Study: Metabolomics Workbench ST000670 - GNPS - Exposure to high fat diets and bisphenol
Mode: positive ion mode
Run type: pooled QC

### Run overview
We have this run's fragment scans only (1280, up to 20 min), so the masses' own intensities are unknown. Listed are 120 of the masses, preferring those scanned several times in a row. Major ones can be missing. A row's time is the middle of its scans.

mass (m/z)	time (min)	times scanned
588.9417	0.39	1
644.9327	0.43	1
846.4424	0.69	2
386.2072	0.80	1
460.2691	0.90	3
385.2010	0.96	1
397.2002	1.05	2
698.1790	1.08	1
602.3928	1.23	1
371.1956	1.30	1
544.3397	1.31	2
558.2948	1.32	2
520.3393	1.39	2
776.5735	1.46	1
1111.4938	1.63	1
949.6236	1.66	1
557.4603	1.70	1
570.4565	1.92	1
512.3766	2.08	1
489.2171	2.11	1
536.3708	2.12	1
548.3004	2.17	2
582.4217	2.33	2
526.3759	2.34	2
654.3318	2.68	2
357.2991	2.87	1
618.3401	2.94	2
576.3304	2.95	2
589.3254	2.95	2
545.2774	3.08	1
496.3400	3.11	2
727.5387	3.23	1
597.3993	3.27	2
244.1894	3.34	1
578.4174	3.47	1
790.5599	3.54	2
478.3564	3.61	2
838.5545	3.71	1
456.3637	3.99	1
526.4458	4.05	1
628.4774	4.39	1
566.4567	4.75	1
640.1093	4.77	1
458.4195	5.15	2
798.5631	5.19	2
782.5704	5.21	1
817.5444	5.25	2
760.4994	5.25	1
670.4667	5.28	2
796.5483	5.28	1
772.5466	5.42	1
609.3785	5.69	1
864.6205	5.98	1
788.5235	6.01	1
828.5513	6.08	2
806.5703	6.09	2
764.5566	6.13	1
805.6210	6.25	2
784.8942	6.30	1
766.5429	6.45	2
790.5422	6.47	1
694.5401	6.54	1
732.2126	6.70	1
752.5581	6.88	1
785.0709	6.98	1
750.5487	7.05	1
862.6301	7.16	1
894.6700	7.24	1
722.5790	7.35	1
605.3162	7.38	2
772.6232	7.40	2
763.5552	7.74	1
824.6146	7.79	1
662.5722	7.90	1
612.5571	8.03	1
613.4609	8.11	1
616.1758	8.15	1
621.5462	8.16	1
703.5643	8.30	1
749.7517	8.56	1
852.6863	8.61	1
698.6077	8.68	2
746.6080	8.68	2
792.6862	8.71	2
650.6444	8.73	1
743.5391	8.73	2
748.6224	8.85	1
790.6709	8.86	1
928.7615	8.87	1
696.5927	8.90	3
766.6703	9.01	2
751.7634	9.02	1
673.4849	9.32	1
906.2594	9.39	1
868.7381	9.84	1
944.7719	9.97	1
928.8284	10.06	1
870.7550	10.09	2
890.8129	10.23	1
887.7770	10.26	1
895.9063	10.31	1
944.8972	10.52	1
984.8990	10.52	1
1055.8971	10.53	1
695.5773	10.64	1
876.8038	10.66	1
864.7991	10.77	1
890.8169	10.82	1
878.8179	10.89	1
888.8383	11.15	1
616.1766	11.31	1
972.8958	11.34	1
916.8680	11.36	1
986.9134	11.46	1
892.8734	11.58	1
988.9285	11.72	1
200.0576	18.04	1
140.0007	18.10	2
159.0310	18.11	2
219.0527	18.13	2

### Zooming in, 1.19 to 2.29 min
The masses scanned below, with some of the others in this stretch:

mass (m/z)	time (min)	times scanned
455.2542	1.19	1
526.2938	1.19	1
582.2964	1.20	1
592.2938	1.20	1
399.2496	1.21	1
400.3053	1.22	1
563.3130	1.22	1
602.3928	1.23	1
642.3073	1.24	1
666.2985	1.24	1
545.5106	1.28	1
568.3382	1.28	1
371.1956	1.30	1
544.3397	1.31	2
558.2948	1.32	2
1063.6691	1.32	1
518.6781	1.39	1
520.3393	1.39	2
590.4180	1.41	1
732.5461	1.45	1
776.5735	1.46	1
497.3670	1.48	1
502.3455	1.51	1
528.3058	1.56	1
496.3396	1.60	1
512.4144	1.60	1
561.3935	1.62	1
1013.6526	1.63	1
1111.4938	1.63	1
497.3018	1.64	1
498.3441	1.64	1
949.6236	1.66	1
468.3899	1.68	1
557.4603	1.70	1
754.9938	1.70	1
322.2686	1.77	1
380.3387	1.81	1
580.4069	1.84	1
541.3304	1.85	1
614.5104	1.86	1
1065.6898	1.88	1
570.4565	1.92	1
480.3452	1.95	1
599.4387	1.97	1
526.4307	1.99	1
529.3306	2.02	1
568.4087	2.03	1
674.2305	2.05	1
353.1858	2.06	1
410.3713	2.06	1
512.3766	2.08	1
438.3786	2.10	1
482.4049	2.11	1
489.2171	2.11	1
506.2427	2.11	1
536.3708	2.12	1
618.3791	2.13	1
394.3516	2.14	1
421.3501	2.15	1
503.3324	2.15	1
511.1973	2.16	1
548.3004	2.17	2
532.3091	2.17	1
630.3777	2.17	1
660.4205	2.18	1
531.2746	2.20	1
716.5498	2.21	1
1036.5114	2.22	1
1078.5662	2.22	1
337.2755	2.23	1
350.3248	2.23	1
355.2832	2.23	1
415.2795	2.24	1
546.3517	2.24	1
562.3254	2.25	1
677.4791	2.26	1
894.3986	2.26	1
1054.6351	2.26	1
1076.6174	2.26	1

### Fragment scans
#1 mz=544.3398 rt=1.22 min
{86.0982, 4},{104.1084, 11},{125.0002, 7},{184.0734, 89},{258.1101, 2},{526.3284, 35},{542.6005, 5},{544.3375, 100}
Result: Fragments are those of a lysophosphatidylcholine. Mass fits LPC 20:4, C28H50NO7P, as [M+H]+.
Peak assignments:
- 544.3375 precursor
- 526.3284 C28H49NO6P+ (loss of H2O)
- 184.0734 C5H15NO4P+
- 125.0002 C2H6O4P+

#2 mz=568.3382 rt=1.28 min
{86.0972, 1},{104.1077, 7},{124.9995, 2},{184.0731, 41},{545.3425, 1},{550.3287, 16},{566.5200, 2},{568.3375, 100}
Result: Level 3: LPC 22:6 | C30H50NO7P | [M+H]+.
Peak assignments:
- 568.3375 precursor
- 550.3287 C30H49NO6P+ (loss of H2O)
- 184.0731 C5H15NO4P+
- 124.9995 C2H6O4P+
- 104.1077 C5H14NO+

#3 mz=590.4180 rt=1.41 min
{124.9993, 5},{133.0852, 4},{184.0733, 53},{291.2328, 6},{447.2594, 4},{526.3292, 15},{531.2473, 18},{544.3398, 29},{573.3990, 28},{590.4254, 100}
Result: Lipid: LPC 23:2 (C31H60NO7P, [M+H]+).
Peak assignments:
- 590.4254 precursor
- 291.2328 C19H31O2+
- 184.0733 C5H15NO4P+
- 124.9993 C2H6O4P+

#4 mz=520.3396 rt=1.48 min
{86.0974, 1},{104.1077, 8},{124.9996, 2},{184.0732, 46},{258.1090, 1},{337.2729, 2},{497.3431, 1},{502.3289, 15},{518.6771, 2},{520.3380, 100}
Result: Lipid: LPC 18:2 (C26H50NO7P, [M+H]+).
Peak assignments:
- 520.3380 precursor
- 502.3289 C26H49NO6P+ (loss of H2O)
- 184.0732 C5H15NO4P+
- 124.9996 C2H6O4P+
- 104.1077 C5H14NO+

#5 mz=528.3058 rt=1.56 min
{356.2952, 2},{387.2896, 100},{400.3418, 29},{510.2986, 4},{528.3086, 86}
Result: Fragments are those of a lysophosphatidylethanolamine. Mass fits LPE 22:5, C27H46NO7P, as [M+H]+.
Peak assignments:
- 528.3086 precursor
- 510.2986 C27H45NO6P+ (loss of H2O)
- 387.2896 C25H39O3+

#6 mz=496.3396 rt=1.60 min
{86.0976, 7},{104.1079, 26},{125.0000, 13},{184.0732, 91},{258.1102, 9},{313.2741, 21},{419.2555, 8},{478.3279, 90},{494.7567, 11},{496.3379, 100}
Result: [M+H]+ of LPC 16:0, C24H50NO7P (rule-based lipid annotation).
Peak assignments:
- 496.3379 precursor
- 478.3279 C24H49NO6P+ (loss of H2O)
- 419.2555 C21H40O6P+
- 313.2741 C19H37O3+
- 258.1102 C8H21NO6P+
- 184.0732 C5H15NO4P+
- 125.0000 C2H6O4P+
- 104.1079 C5H14NO+

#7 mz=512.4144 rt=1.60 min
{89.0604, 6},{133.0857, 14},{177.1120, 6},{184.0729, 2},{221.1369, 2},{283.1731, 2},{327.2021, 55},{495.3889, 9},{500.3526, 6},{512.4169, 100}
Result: C26H58NO8+; most likely C26H54O8 as [M+NH4]+. No structure assigned. Class: Organooxygen compounds.
Peak assignments:
- 512.4169 precursor
- 495.3889 C26H55O8+ (loss of NH3)
- 327.2021 C14H31O8+
- 177.1120 C8H17O4+
- 133.0857 C6H13O3+
- 89.0604 C4H9O2+
Structure candidates for C26H54O8 [M+NH4]+, most likely first:
- Dodecylheptaglycol, CCCCCCCCCCCCOCCOCCOCCOCCOCCOCCOCCO, p=0.18
- CCCCCCCCCCC(C)OCCOCCOCCOCCOCCOCCOCCO (in silico), p=0.07
- CCCCCCCC(CCCC)OCCOCCOCCOCCOCCOCCOCCO, p=0.06
- other, p=0.69

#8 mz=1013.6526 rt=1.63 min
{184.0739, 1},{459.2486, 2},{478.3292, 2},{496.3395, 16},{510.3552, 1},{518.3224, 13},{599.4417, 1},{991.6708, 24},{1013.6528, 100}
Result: Appears at about the same time as scan 6, and the two masses fit one molecule, C24H50NO7P, as [M+H]+ there and [2M+Na]+ here. The ion is then C48H100N2NaO14P2+.

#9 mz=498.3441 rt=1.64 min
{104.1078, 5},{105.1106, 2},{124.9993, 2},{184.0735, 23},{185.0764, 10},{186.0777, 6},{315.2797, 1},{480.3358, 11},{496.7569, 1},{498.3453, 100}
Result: Losses from the precursor: H2O to 480.3358. Fragments with one fitting formula: 104.1078 C5H14NO+. Commonly read as 104.1078 (choline), though other structures fit.

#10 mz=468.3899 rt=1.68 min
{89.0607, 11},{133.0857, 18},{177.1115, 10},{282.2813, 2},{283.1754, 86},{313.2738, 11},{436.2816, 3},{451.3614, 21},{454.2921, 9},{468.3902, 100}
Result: C24H54NO7+; most likely C24H50O7 as [M+NH4]+. No structure assigned.
Peak assignments:
- 468.3902 precursor
- 451.3614 C24H51O7+ (loss of NH3)
- 283.1754 C12H27O7+
Structure candidates for C24H50O7 [M+NH4]+, most likely first:
- Hexaethylene glycol monododecyl ether, CCCCCCCCCCCCOCCOCCOCCOCCOCCOCCO, p=0.45
- CCCCCCCCCCC(C)OCCOCCOCCOCCOCCOCCO (in silico), p=0.04
- CCCCCCCC(CCCC)OCCOCCOCCOCCOCCOCCO, p=0.03
- other, p=0.48

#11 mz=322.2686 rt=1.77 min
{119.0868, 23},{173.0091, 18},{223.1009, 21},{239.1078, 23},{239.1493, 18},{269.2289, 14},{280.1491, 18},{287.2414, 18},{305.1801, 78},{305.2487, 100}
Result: Not annotated.

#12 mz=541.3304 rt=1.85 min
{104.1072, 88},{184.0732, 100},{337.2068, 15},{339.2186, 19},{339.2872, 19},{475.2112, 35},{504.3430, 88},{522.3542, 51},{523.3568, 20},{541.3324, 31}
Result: Fragments with one fitting formula: 104.1072 C5H14NO+. Commonly read as 104.1072 (choline), though other structures fit.

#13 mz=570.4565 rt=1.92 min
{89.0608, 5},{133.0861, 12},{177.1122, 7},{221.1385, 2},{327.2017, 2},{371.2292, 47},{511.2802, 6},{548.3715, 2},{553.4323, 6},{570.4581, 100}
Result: C29H64NO9+; most likely C29H60O9 as [M+NH4]+. No structure assigned. Class: Organooxygen compounds.
Peak assignments:
- 570.4581 precursor
- 553.4323 C29H61O9+ (loss of NH3)
- 371.2292 C16H35O9+
- 327.2017 C14H31O8+
- 177.1122 C8H17O4+
- 133.0861 C6H13O3+
- 89.0608 C4H9O2+
Structure candidates for C29H60O9 [M+NH4]+, most likely first:
- CCCCCCCCCCCC(C)OCCOCCOCCOCCOCCOCCOCCOCCO, p=0.23
- CCCCCCCCCCCCCOCCOCCOCCOCCOCCOCCOCCOCCO, p=0.06
- CCCCCCC(CCCCCC)OCCOCCOCCOCCOCCOCCOCCOCCO (in silico), p=0.03
- other, p=0.68

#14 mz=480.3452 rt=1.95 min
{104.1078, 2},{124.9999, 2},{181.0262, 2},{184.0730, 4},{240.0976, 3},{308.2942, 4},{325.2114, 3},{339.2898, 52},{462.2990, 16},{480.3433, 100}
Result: Tentative composition C24H51NO6P+.
Peak assignments:
- 480.3433 precursor
- 339.2898 C21H39O3+
- 308.2942 C20H38NO+
- 184.0730 C5H15NO4P+
- 181.0262 C5H10O5P+
- 124.9999 C2H6O4P+
- 104.1078 C5H14NO+

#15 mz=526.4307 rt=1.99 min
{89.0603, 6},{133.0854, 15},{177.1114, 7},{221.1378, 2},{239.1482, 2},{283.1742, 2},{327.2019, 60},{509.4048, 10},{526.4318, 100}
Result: C27H60NO8+; most likely C27H56O8 as [M+NH4]+. No structure assigned. Class: Organooxygen compounds.
Peak assignments:
- 526.4318 precursor
- 509.4048 C27H57O8+ (loss of NH3)
- 327.2019 C14H31O8+
- 283.1742 C12H27O7+

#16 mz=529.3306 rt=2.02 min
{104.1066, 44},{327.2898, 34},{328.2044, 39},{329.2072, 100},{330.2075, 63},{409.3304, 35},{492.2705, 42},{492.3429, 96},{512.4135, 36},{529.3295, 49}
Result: Fragments with one fitting formula: 104.1066 C5H14NO+. Commonly read as 104.1066 (choline), though other structures fit.

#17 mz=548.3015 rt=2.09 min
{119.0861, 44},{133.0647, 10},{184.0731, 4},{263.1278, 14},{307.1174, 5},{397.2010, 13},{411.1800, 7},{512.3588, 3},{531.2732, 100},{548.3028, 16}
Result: C33H42NO6+; most likely C33H38O6 as [M+NH4]+. No structure assigned.
Peak assignments:
- 548.3028 precursor
- 531.2732 C33H39O6+ (loss of NH3)
- 411.1800 C24H27O6+
- 397.2010 C24H29O5+
- 307.1174 C16H19O6+
- 263.1278 C15H19O4+
- 133.0647 C9H9O+
- 119.0861 C9H11+

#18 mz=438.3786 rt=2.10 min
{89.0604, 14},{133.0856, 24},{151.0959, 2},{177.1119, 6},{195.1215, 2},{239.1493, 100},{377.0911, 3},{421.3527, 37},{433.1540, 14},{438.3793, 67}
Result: C23H52NO6+; most likely C23H48O6 as [M+NH4]+. No structure assigned. Class: Organooxygen compounds.
Peak assignments:
- 438.3793 precursor
- 421.3527 C23H49O6+ (loss of NH3)
- 239.1493 C10H23O6+
Structure candidates for C23H48O6 [M+NH4]+, most likely first:
- 2-[2-[2-[2-(2-tridecoxyethoxy)ethoxy]ethoxy]ethoxy]ethanol, CCCCCCCCCCCCCOCCOCCOCCOCCOCCO, p=0.16
- CCCCCCCCCCCC(C)OCCOCCOCCOCCOCCO (in silico), p=0.06
- other, p=0.78

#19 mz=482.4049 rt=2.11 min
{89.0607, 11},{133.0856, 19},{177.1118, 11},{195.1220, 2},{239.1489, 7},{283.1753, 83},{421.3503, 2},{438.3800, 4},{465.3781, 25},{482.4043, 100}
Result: C25H56NO7+; most likely C25H52O7 as [M+NH4]+. No structure assigned.
Peak assignments:
- 482.4043 precursor
- 465.3781 C25H53O7+ (loss of NH3)
- 283.1753 C12H27O7+
- 239.1489 C10H23O6+
Structure candidates for C25H52O7 [M+NH4]+, most likely first:
- CCCCCCCCCCCCCOCCOCCOCCOCCOCCOCCO, p=0.22
- CCCCCCCCCCCC(C)OCCOCCOCCOCCOCCOCCO (in silico), p=0.10
- other, p=0.68

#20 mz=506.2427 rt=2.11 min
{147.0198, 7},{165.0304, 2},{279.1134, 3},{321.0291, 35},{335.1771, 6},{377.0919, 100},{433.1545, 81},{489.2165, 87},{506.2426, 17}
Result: C23H42NO7P2+; most likely C23H38O7P2 as [M+NH4]+. No structure assigned.
Peak assignments:
- 506.2426 precursor
- 489.2165 C23H39O7P2+ (loss of NH3)
- 433.1545 C19H31O7P2+ (loss of C4H11N)
- 377.0919 C15H23O7P2+
- 321.0291 C11H15O7P2+
- 147.0198 C5H8O3P+
Structure candidates for C23H38O7P2 [M+NH4]+, most likely first:
- CC(C)(C)c1cc(C(C)(C)C)c(OP2OCC3(CO2)COP(=O)(O)OC3)c(C(C)(C)C)c1 (in silico), p=0.18
- other, p=0.82

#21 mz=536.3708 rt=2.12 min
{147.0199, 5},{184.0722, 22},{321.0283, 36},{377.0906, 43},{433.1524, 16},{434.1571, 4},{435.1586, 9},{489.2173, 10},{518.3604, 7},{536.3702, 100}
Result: Level 3: LPC 19:1 | C27H54NO7P | [M+H]+.
Peak assignments:
- 536.3702 precursor
- 518.3604 C27H53NO6P+ (loss of H2O)
- 147.0199 C5H8O3P+

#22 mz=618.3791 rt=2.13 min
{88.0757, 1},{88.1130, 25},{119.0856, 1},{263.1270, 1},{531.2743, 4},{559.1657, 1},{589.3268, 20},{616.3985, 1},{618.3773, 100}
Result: Fragments with one fitting formula: 119.0856 C9H11+, 88.1130 C5H14N+.

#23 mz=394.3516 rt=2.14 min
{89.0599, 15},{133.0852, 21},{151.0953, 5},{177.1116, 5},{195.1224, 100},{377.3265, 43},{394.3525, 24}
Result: C21H48NO5+; most likely C21H44O5 as [M+NH4]+. No structure assigned. Class: Organooxygen compounds.
Peak assignments:
- 394.3525 precursor
- 377.3265 C21H45O5+ (loss of NH3)
- 195.1224 C8H19O5+
Structure candidates for C21H44O5 [M+NH4]+, most likely first:
- 2-[2-[2-(2-tridecoxyethoxy)ethoxy]ethoxy]ethanol, CCCCCCCCCCCCCOCCOCCOCCOCCO, p=0.26
- 2-[2-[2-[2-(11-methyldodecoxy)ethoxy]ethoxy]ethoxy]ethanol, CC(C)CCCCCCCCCCOCCOCCOCCOCCO, p=0.03
- other, p=0.71

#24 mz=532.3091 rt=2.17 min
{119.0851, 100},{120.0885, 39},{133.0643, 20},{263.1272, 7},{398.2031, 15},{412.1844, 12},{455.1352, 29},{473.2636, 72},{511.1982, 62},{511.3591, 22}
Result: Fragments with one fitting formula: 119.0851 C9H11+.

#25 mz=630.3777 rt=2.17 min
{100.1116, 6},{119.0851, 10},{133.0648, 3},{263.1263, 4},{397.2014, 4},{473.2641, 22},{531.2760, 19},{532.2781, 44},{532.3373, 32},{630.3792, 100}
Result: Fragments with one fitting formula: 119.0851 C9H11+, 100.1116 C6H14N+. Formula candidates: C32H57NO9P+, score 0.35.

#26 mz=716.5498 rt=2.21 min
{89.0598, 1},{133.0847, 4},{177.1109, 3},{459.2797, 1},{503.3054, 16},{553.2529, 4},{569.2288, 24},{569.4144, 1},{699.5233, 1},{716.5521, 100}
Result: Tentative composition C36H78NO12+. This scan alone may not settle the call.

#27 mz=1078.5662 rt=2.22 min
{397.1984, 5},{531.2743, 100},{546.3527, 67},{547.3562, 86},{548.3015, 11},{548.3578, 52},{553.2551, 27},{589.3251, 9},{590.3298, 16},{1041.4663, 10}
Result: Elutes with scan 17, and together they fit one molecule, C33H38O6, as [M+NH4]+ there and [2M+NH4]+ here. That would make the ion C66H80NO12+.

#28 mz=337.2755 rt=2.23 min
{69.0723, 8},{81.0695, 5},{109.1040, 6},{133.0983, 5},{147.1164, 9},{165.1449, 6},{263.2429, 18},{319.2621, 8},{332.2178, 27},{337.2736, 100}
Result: Tentative composition C21H37O3+. This scan alone may not settle the call.

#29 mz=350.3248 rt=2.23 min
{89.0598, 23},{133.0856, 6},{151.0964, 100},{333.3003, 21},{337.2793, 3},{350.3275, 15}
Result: Likely 2-[2-(2-tridecoxyethoxy)ethoxy]ethanol, CCCCCCCCCCCCCOCCOCCOCCO or a close isomer (C19H40O4, [M+NH4]+).
Peak assignments:
- 350.3275 precursor
- 333.3003 C19H41O4+ (loss of NH3)
- 151.0964 C6H15O4+

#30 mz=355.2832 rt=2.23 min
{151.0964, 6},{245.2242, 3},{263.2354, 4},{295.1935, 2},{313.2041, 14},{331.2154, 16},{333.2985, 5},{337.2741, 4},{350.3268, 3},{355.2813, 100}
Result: Tentative composition C19H40NaO4+. Another ion of the same compound would help confirm this.

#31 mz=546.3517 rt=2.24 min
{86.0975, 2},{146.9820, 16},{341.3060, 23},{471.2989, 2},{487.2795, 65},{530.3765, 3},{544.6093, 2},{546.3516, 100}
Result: Probably LPC 18:0, C26H54NO7P, as [M+Na]+.
Peak assignments:
- 546.3516 precursor
- 487.2795 C23H45NaO7P+ (loss of C3H9N)
- 341.3060 C21H41O3+
- 146.9820 C2H5NaO4P+

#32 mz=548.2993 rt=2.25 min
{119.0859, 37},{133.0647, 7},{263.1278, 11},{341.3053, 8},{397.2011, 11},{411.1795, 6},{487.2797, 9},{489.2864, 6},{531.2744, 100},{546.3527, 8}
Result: C33H42NO6+; most likely C33H38O6 as [M+NH4]+. No structure assigned.
Peak assignments:
- 531.2744 C33H39O6+ (loss of NH3)
- 411.1795 C24H27O6+
- 397.2011 C24H29O5+
- 263.1278 C15H19O4+
- 133.0647 C9H9O+
- 119.0859 C9H11+

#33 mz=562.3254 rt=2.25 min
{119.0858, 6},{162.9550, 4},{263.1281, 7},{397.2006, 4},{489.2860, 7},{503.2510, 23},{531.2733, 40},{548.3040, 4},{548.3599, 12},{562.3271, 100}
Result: Appears at about the same time as scan 31, and together they fit one molecule, C26H54NO7P, as [M+Na]+ there and [M+K]+ here. Going by this scan only: Losses from the precursor: C3H9N to 503.2510. Fragments with one fitting formula: 119.0858 C9H11+.

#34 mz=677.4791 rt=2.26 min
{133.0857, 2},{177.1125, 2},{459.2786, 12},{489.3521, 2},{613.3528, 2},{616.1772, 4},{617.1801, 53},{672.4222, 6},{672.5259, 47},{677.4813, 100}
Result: Tentative composition C34H70NaO11+. Another ion of the same compound would help confirm this.

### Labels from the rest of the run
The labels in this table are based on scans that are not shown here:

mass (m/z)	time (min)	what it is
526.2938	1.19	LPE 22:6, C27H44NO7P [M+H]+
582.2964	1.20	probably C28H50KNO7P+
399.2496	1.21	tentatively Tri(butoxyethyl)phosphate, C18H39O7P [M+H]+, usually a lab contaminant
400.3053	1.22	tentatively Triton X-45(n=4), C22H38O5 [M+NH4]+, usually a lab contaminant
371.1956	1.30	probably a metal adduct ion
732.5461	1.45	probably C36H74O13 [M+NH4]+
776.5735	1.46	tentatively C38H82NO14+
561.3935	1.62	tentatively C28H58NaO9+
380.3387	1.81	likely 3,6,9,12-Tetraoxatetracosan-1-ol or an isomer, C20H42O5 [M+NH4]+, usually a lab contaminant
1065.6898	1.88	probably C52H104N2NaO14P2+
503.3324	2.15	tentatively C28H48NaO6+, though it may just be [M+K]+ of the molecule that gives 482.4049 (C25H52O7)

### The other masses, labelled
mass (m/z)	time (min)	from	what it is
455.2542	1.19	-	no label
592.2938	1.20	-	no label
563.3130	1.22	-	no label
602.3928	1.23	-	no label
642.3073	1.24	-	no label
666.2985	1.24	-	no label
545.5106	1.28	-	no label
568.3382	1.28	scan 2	LPC 22:6, C30H50NO7P [M+H]+
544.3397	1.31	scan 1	LPC 20:4, C28H50NO7P [M+H]+
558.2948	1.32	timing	probably [M+K]+ of the molecule that gives 520.3393 (LPC 18:2)
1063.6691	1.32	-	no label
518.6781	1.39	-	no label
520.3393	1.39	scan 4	LPC 18:2, C26H50NO7P [M+H]+
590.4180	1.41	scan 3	LPC 23:2, C31H60NO7P [M+H]+
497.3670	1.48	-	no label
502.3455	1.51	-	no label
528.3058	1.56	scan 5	LPE 22:5, C27H46NO7P [M+H]+
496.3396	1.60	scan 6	LPC 16:0, C24H50NO7P [M+H]+
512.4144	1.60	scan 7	probably C26H54O8 [M+NH4]+, in a PEG-type series, so probably a contaminant
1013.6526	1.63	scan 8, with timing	probably [2M+Na]+ of the molecule that gives 496.3396 (LPC 16:0)
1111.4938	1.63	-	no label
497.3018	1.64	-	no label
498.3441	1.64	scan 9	no label
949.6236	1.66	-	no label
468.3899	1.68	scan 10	probably C24H50O7 [M+NH4]+, in a PEG-type series, so probably a contaminant
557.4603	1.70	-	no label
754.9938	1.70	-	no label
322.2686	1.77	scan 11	no label
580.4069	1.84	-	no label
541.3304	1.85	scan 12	no label
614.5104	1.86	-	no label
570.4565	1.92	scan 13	probably C29H60O9 [M+NH4]+, in a PEG-type series, so probably a contaminant
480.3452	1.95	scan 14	tentatively C24H51NO6P+
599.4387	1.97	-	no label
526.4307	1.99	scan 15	probably C27H56O8 [M+NH4]+, in a PEG-type series, so probably a contaminant
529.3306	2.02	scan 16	no label
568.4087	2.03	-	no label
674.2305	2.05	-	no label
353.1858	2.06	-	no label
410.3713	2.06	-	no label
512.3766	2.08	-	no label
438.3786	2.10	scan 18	probably C23H48O6 [M+NH4]+, in a PEG-type series, so probably a contaminant
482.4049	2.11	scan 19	probably C25H52O7 [M+NH4]+, in a PEG-type series, so probably a contaminant
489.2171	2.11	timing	probably [M+H]+ of the molecule that gives 506.2427 (C23H38O7P2)
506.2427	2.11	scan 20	probably C23H38O7P2 [M+NH4]+
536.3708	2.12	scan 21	LPC 19:1, C27H54NO7P [M+H]+
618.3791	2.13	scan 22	no label
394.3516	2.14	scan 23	probably C21H44O5 [M+NH4]+, in a PEG-type series, so probably a contaminant
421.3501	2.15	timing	probably [M+H]+ of the molecule that gives 438.3786 (C23H48O6), in a PEG-type series, so probably a contaminant
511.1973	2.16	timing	probably [M+Na]+ of the molecule that gives 506.2427 (C23H38O7P2)
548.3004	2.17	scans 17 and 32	probably C33H38O6 [M+NH4]+
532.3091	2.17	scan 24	no label
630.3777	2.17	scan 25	no label
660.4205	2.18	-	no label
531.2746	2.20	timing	probably [M+H]+ of the molecule that gives 548.3004 (C33H38O6)
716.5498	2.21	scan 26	tentatively C36H78NO12+
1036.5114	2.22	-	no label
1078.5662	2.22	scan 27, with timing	probably [2M+NH4]+ of the molecule that gives 548.3004 (C33H38O6)
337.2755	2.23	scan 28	tentatively C21H37O3+
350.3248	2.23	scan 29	likely 2-[2-(2-tridecoxyethoxy)ethoxy]ethanol or an isomer, C19H40O4 [M+NH4]+, usually a lab contaminant
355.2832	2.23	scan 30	tentatively C19H40NaO4+
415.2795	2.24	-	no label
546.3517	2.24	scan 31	likely LPC 18:0, C26H54NO7P [M+Na]+
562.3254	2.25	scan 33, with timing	probably [M+K]+ of the molecule that gives 546.3517 (likely LPC 18:0)
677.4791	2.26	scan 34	tentatively C34H70NaO11+
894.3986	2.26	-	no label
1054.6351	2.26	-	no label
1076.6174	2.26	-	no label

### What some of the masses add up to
- At 1.39 min, 2 masses probably come from one molecule, LPC 18:2 (C26H50NO7P): 520.3393 [M+H]+ and 558.2948 [M+K]+.
- At 1.60 min, 2 masses probably come from one molecule, LPC 16:0 (C24H50NO7P): 496.3396 [M+H]+ and 1013.6526 [2M+Na]+.
- At 2.10 min, 2 masses probably come from one molecule, C23H48O6, in a PEG-type series, so probably a contaminant: 438.3786 [M+NH4]+ and 421.3501 [M+H]+.
- At 2.11 min, 3 masses probably come from one molecule, C23H38O7P2: 506.2427 [M+NH4]+, 489.2171 [M+H]+ and 511.1973 [M+Na]+.
- At 2.17 min, 3 masses probably come from one molecule, C33H38O6: 548.3004 [M+NH4]+, 531.2746 [M+H]+ and 1078.5662 [2M+NH4]+.
- At 2.24 min, 2 masses probably come from one molecule, likely LPC 18:0 (C26H54NO7P): 546.3517 [M+Na]+ and 562.3254 [M+K]+.